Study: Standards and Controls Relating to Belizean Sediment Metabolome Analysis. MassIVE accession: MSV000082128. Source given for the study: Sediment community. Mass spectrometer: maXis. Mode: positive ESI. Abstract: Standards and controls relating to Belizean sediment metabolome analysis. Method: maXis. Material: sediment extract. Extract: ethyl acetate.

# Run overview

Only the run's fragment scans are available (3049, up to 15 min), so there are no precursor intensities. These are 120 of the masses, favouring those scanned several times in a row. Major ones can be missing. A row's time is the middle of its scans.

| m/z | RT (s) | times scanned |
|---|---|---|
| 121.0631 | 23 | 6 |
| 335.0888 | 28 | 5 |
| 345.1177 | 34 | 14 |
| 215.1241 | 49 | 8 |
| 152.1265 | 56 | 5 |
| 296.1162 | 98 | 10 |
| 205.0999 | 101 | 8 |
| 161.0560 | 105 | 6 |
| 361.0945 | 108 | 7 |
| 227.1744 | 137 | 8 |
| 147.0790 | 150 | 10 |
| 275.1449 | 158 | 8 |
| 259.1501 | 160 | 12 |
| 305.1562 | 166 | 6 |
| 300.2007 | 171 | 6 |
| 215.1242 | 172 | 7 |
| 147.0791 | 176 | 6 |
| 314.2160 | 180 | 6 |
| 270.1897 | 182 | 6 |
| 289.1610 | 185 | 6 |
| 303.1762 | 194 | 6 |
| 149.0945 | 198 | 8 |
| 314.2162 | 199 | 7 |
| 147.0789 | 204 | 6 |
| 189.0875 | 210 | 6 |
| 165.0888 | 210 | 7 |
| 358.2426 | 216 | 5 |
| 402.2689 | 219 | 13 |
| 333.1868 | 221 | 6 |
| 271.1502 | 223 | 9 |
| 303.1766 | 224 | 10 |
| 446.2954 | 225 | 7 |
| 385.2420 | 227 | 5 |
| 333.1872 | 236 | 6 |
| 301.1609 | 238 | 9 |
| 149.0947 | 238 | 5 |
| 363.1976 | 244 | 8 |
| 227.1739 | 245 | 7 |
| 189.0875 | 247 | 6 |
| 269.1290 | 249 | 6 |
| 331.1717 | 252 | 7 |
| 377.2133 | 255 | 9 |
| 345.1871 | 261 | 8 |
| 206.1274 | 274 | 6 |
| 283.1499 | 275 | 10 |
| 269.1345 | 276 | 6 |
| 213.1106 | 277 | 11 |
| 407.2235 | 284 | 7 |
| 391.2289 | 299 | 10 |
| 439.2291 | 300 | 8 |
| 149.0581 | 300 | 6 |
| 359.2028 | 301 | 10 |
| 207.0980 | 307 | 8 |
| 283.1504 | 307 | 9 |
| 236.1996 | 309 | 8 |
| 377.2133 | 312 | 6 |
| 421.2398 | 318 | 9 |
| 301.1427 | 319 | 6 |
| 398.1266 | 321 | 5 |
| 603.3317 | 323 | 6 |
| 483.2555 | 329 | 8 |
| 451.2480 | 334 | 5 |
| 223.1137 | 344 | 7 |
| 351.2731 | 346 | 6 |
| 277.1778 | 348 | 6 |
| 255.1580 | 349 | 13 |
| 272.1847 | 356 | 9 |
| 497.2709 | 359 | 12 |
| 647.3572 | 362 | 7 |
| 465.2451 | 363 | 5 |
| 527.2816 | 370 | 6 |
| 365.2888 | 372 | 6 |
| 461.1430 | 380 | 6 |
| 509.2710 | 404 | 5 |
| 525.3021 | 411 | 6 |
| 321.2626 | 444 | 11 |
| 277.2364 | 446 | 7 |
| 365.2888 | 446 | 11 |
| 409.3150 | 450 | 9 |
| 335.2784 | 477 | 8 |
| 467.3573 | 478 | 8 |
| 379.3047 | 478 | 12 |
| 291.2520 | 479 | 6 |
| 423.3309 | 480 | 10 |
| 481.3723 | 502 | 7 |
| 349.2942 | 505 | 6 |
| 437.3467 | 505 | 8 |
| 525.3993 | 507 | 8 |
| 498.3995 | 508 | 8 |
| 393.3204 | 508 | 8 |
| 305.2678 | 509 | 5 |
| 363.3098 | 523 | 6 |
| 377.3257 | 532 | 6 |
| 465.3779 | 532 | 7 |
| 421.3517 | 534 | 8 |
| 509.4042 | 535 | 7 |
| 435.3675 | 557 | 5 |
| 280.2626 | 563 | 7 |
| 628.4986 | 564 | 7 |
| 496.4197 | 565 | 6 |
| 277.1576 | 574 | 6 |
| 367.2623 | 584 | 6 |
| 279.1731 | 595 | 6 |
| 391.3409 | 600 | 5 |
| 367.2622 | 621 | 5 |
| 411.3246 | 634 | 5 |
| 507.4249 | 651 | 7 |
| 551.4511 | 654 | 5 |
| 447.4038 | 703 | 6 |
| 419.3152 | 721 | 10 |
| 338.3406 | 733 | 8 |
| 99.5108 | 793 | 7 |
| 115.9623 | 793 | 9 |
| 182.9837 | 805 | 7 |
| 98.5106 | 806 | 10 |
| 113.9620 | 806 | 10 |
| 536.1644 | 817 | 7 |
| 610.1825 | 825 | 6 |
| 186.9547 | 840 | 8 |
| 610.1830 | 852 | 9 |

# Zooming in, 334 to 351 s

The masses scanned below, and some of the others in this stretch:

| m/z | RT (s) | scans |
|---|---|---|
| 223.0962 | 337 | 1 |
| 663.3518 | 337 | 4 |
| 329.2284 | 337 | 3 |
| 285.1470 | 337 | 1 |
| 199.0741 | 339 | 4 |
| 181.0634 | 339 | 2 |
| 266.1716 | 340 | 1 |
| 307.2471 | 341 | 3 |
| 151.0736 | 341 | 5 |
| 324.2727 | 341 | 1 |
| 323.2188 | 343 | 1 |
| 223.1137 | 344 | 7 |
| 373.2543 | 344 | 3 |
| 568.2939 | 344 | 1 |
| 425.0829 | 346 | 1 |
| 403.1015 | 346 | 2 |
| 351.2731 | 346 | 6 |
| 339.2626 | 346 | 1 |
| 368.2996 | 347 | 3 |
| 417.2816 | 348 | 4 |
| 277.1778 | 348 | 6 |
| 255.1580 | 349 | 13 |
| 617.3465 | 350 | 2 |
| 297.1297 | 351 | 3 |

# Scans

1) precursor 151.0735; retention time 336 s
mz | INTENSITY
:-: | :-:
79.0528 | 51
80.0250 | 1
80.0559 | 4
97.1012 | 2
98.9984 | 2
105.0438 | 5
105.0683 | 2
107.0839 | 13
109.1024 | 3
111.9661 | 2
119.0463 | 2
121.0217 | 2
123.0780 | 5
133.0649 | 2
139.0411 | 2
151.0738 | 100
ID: Precursor loses CO2 to 107.0839. Low-mass fragments fit 105.0438 C6H5N2+. No formula scored well. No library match.

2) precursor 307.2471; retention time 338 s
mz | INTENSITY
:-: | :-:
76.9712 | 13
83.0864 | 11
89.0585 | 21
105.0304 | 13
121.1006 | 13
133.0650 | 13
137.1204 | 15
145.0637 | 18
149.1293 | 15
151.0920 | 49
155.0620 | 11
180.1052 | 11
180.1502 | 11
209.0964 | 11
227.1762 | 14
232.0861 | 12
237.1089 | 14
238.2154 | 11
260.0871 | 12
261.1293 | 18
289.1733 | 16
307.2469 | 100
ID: Best ion formula, uncertain: C16H35O5+. This scan alone may not settle the call. Some main peaks are unassigned, so the spectrum may be mixed.

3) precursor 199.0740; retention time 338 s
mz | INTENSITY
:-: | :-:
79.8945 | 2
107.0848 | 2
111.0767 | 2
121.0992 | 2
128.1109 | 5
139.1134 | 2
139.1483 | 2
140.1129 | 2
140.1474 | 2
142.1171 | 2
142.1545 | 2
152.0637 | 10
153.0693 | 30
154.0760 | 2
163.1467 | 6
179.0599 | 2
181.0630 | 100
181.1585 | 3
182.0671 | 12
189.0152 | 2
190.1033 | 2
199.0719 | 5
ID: Precursor loses H2O to 181.0630. Best ion formula, uncertain: C13H11O2+.
Ranked candidates for C13H10O2 [M+H]+: 2-phenylbenzoic acid, O=C(O)c1ccccc1-c1ccccc1 (0.26); not listed (0.74)

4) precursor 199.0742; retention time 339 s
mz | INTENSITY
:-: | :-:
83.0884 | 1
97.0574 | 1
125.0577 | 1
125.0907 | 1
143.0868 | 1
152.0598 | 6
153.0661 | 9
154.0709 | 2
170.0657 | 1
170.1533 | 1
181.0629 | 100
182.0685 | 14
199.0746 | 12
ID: Precursor loses H2O to 181.0629. Best ion formula, uncertain: C13H11O2+.
Ranked candidates for C13H10O2 [M+H]+: 2-phenylbenzoic acid, O=C(O)c1ccccc1-c1ccccc1 (0.26); not listed (0.74)

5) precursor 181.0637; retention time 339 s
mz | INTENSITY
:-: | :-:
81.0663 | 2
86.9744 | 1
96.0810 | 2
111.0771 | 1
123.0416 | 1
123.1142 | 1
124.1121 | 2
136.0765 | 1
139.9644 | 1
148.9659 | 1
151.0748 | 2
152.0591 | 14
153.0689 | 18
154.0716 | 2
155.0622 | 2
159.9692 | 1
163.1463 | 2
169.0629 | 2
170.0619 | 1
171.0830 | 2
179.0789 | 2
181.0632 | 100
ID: Precursor loses CO to 153.0689. No formula scored well. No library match.

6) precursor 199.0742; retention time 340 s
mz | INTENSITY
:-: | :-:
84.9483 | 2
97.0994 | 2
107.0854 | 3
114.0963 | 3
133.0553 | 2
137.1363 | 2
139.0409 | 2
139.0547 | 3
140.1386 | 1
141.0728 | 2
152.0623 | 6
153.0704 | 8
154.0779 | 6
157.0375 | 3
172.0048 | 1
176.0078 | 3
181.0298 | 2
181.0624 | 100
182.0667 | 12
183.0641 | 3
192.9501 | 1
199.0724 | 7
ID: Precursor loses H2O to 181.0624. Tentative formulas, best first: C5H15N2O4S+, score 0.61. The first would be C5H14N2O4S as [M+H]+. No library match.

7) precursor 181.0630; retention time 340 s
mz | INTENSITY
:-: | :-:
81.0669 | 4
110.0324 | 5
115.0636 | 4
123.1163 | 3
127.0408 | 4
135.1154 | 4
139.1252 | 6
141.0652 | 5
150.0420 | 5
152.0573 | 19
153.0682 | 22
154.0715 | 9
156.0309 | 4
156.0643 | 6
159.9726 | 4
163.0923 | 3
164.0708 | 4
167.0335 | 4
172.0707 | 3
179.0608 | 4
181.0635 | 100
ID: Precursor loses CO to 153.0682. No formula scored well. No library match.

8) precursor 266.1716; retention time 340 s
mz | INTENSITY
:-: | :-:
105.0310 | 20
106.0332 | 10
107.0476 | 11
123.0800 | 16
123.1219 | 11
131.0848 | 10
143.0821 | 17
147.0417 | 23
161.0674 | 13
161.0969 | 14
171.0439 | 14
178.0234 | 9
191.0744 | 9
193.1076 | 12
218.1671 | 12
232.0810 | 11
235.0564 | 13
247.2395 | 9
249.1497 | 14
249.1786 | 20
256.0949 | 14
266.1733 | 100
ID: Precursor loses CH4S to 218.1671. No formula scored well. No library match.

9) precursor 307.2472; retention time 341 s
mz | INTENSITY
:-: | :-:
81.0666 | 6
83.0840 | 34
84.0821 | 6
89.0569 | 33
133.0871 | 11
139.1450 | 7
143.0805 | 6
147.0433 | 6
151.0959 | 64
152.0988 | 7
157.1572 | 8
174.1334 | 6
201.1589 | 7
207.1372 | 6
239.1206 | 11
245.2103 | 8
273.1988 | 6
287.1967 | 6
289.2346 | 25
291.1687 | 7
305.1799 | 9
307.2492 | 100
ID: Precursor loses H2O to 289.2346. No formula scored well. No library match.

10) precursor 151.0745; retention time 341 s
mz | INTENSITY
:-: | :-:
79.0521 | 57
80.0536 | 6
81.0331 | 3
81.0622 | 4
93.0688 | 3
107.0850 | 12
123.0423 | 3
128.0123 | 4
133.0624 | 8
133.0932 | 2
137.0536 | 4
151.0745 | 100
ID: Precursor loses H2O to 133.0624, CO2 to 107.0850. Ion C9H11O2+, likely [M+H]+ of C9H10O2; structure open.

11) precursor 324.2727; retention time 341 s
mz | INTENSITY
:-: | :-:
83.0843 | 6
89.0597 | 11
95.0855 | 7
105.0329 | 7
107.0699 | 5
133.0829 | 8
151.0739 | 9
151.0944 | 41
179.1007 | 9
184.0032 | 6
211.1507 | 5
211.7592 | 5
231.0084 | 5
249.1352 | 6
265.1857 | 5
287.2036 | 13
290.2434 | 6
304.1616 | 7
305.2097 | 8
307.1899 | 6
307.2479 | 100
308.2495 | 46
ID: Low-mass fragments fit 95.0855 C7H11+, 89.0597 C4H9O2+, 83.0843 C6H11+. No formula scored well. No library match.

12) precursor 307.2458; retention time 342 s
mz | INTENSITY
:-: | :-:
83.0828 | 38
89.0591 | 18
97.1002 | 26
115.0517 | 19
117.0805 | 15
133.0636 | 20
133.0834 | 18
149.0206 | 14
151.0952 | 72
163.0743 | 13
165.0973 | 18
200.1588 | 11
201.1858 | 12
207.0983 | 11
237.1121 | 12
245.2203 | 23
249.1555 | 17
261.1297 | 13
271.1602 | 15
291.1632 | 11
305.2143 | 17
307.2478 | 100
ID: Low-mass fragments fit 97.1002 C7H13+, 89.0591 C4H9O2+. Possible markers: 89.0591 (polyethylene glycol unit). No formula scored well. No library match.

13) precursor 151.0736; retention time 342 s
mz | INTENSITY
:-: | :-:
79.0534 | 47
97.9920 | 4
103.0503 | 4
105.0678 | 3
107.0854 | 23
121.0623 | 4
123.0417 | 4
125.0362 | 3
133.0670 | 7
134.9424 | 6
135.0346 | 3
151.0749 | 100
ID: Ion C9H11O2+, likely [M+H]+ of C9H10O2; structure open.
Ranked candidates for C9H10O2 [M+H]+: 4-ethylbenzoic-acid, CCc1ccc(C(=O)O)cc1 (0.11); 2,4-dimethylbenzoic acid, Cc1ccc(C(=O)O)c(C)c1 (0.04); not listed (0.85)

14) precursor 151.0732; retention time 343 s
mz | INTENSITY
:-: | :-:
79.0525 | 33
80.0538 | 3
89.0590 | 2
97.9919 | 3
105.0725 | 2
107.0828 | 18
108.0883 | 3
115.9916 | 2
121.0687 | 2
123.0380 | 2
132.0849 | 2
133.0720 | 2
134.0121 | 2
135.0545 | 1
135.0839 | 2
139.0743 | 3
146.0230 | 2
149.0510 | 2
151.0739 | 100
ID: Precursor loses CO2 to 107.0828. Low-mass fragments fit 89.0590 C4H9O2+. No formula scored well. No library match.

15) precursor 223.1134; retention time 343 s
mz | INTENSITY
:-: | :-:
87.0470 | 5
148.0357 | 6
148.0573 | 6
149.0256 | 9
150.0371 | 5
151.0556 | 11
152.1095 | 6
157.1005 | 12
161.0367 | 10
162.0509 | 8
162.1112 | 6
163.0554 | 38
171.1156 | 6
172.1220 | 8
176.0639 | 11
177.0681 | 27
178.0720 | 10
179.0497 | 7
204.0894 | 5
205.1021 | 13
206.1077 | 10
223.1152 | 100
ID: Precursor loses H2O to 205.1021. No formula scored well. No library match.

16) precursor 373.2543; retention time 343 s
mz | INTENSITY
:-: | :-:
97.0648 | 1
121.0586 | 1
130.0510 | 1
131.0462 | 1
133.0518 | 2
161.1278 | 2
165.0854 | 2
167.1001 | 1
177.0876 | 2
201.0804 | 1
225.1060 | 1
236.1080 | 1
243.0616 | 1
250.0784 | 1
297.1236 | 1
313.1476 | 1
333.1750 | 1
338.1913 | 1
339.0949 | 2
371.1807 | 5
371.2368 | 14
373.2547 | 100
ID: Best ion formula, uncertain: C18H38NaO6+. This ion alone may not settle the call.

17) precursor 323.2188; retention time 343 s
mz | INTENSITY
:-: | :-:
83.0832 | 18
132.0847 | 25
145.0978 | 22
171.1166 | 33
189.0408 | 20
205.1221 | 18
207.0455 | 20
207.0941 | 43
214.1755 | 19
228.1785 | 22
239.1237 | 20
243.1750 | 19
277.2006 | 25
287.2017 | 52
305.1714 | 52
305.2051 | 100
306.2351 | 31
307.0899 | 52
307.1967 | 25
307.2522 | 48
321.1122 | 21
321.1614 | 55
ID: No formula scored well. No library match.

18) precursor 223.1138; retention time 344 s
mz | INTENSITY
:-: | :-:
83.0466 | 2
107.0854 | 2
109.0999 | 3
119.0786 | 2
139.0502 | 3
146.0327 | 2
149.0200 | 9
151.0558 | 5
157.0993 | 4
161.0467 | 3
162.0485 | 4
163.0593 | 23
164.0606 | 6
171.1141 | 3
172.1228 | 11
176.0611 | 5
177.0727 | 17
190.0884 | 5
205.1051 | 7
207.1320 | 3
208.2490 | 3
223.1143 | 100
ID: Low-mass fragments fit 109.0999 C8H13+, 107.0854 C8H11+. No formula scored well. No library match.

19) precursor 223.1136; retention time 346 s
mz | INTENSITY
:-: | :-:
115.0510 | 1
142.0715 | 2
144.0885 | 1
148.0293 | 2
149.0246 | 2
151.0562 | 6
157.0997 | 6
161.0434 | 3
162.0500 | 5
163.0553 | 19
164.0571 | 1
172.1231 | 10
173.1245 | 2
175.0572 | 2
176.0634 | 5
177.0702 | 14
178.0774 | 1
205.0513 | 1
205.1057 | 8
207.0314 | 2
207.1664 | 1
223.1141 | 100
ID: Precursor loses C2H6O to 177.0702. Best ion formula, uncertain: C13H19OS+. The call may need more than this one scan.

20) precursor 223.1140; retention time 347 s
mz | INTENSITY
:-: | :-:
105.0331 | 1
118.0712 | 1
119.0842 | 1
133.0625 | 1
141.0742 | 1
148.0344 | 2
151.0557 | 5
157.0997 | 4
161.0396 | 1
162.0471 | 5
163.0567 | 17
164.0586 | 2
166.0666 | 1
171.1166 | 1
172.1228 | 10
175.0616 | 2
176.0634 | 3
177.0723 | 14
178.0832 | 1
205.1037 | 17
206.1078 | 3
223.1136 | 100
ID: Precursor loses C2H6O to 177.0723. Ion C13H19OS+, likely [M+H]+ of C13H18OS; structure open. Class: Thiophenols.

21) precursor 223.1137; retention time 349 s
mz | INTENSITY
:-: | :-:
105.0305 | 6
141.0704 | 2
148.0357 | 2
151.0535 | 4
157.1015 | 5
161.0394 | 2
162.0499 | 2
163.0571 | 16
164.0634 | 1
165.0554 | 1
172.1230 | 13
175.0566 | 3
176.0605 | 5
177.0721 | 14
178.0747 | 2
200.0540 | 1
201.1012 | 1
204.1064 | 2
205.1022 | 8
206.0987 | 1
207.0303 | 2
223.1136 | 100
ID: Precursor loses H2O to 205.1022, C2H6O to 177.0721. Best ion formula, uncertain: C13H19OS+. The call may need more than this one scan.

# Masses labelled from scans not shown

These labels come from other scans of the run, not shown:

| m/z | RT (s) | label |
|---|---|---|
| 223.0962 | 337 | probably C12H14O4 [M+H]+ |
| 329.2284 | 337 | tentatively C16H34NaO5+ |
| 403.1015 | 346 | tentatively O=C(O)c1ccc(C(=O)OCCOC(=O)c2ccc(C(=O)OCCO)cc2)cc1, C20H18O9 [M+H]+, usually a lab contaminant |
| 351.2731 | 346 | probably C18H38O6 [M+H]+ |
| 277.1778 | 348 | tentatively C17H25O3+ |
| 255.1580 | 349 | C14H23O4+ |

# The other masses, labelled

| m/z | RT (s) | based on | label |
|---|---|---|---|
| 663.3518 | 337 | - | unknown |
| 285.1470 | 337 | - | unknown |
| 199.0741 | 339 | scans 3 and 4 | tentatively C13H11O2+ |
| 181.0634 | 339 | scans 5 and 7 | unknown |
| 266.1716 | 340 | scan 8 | unknown |
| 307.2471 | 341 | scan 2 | tentatively C16H35O5+ (the spectrum may be mixed) |
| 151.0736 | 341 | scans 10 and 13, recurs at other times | probably C9H10O2 [M+H]+ (perhaps background, or a peak's tail) |
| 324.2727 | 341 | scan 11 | unknown |
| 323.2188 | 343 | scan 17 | unknown |
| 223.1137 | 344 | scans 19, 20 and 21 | probably C13H18OS [M+H]+ |
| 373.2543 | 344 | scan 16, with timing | probably [M+Na]+ of the molecule that gives 351.2731 (C18H38O6) |
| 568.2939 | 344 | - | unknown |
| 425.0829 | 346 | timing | probably [M+Na]+ of the molecule that gives 403.1015 (C20H18O9), usually a lab contaminant |
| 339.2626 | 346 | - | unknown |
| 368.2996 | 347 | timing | probably [M+NH4]+ of the molecule that gives 351.2731 (C18H38O6) |
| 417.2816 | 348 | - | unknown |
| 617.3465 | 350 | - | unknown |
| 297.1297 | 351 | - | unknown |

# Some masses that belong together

- At 346 s, 2 masses probably come from one molecule, tentatively O=C(O)c1ccc(C(=O)OCCOC(=O)c2ccc(C(=O)OCCO)cc2)cc1 (C20H18O9), usually a lab contaminant: 403.1015 [M+H]+ and 425.0829 [M+Na]+.
- At 346 s, 3 masses probably come from one molecule, C18H38O6: 351.2731 [M+H]+, 373.2543 [M+Na]+ and 368.2996 [M+NH4]+.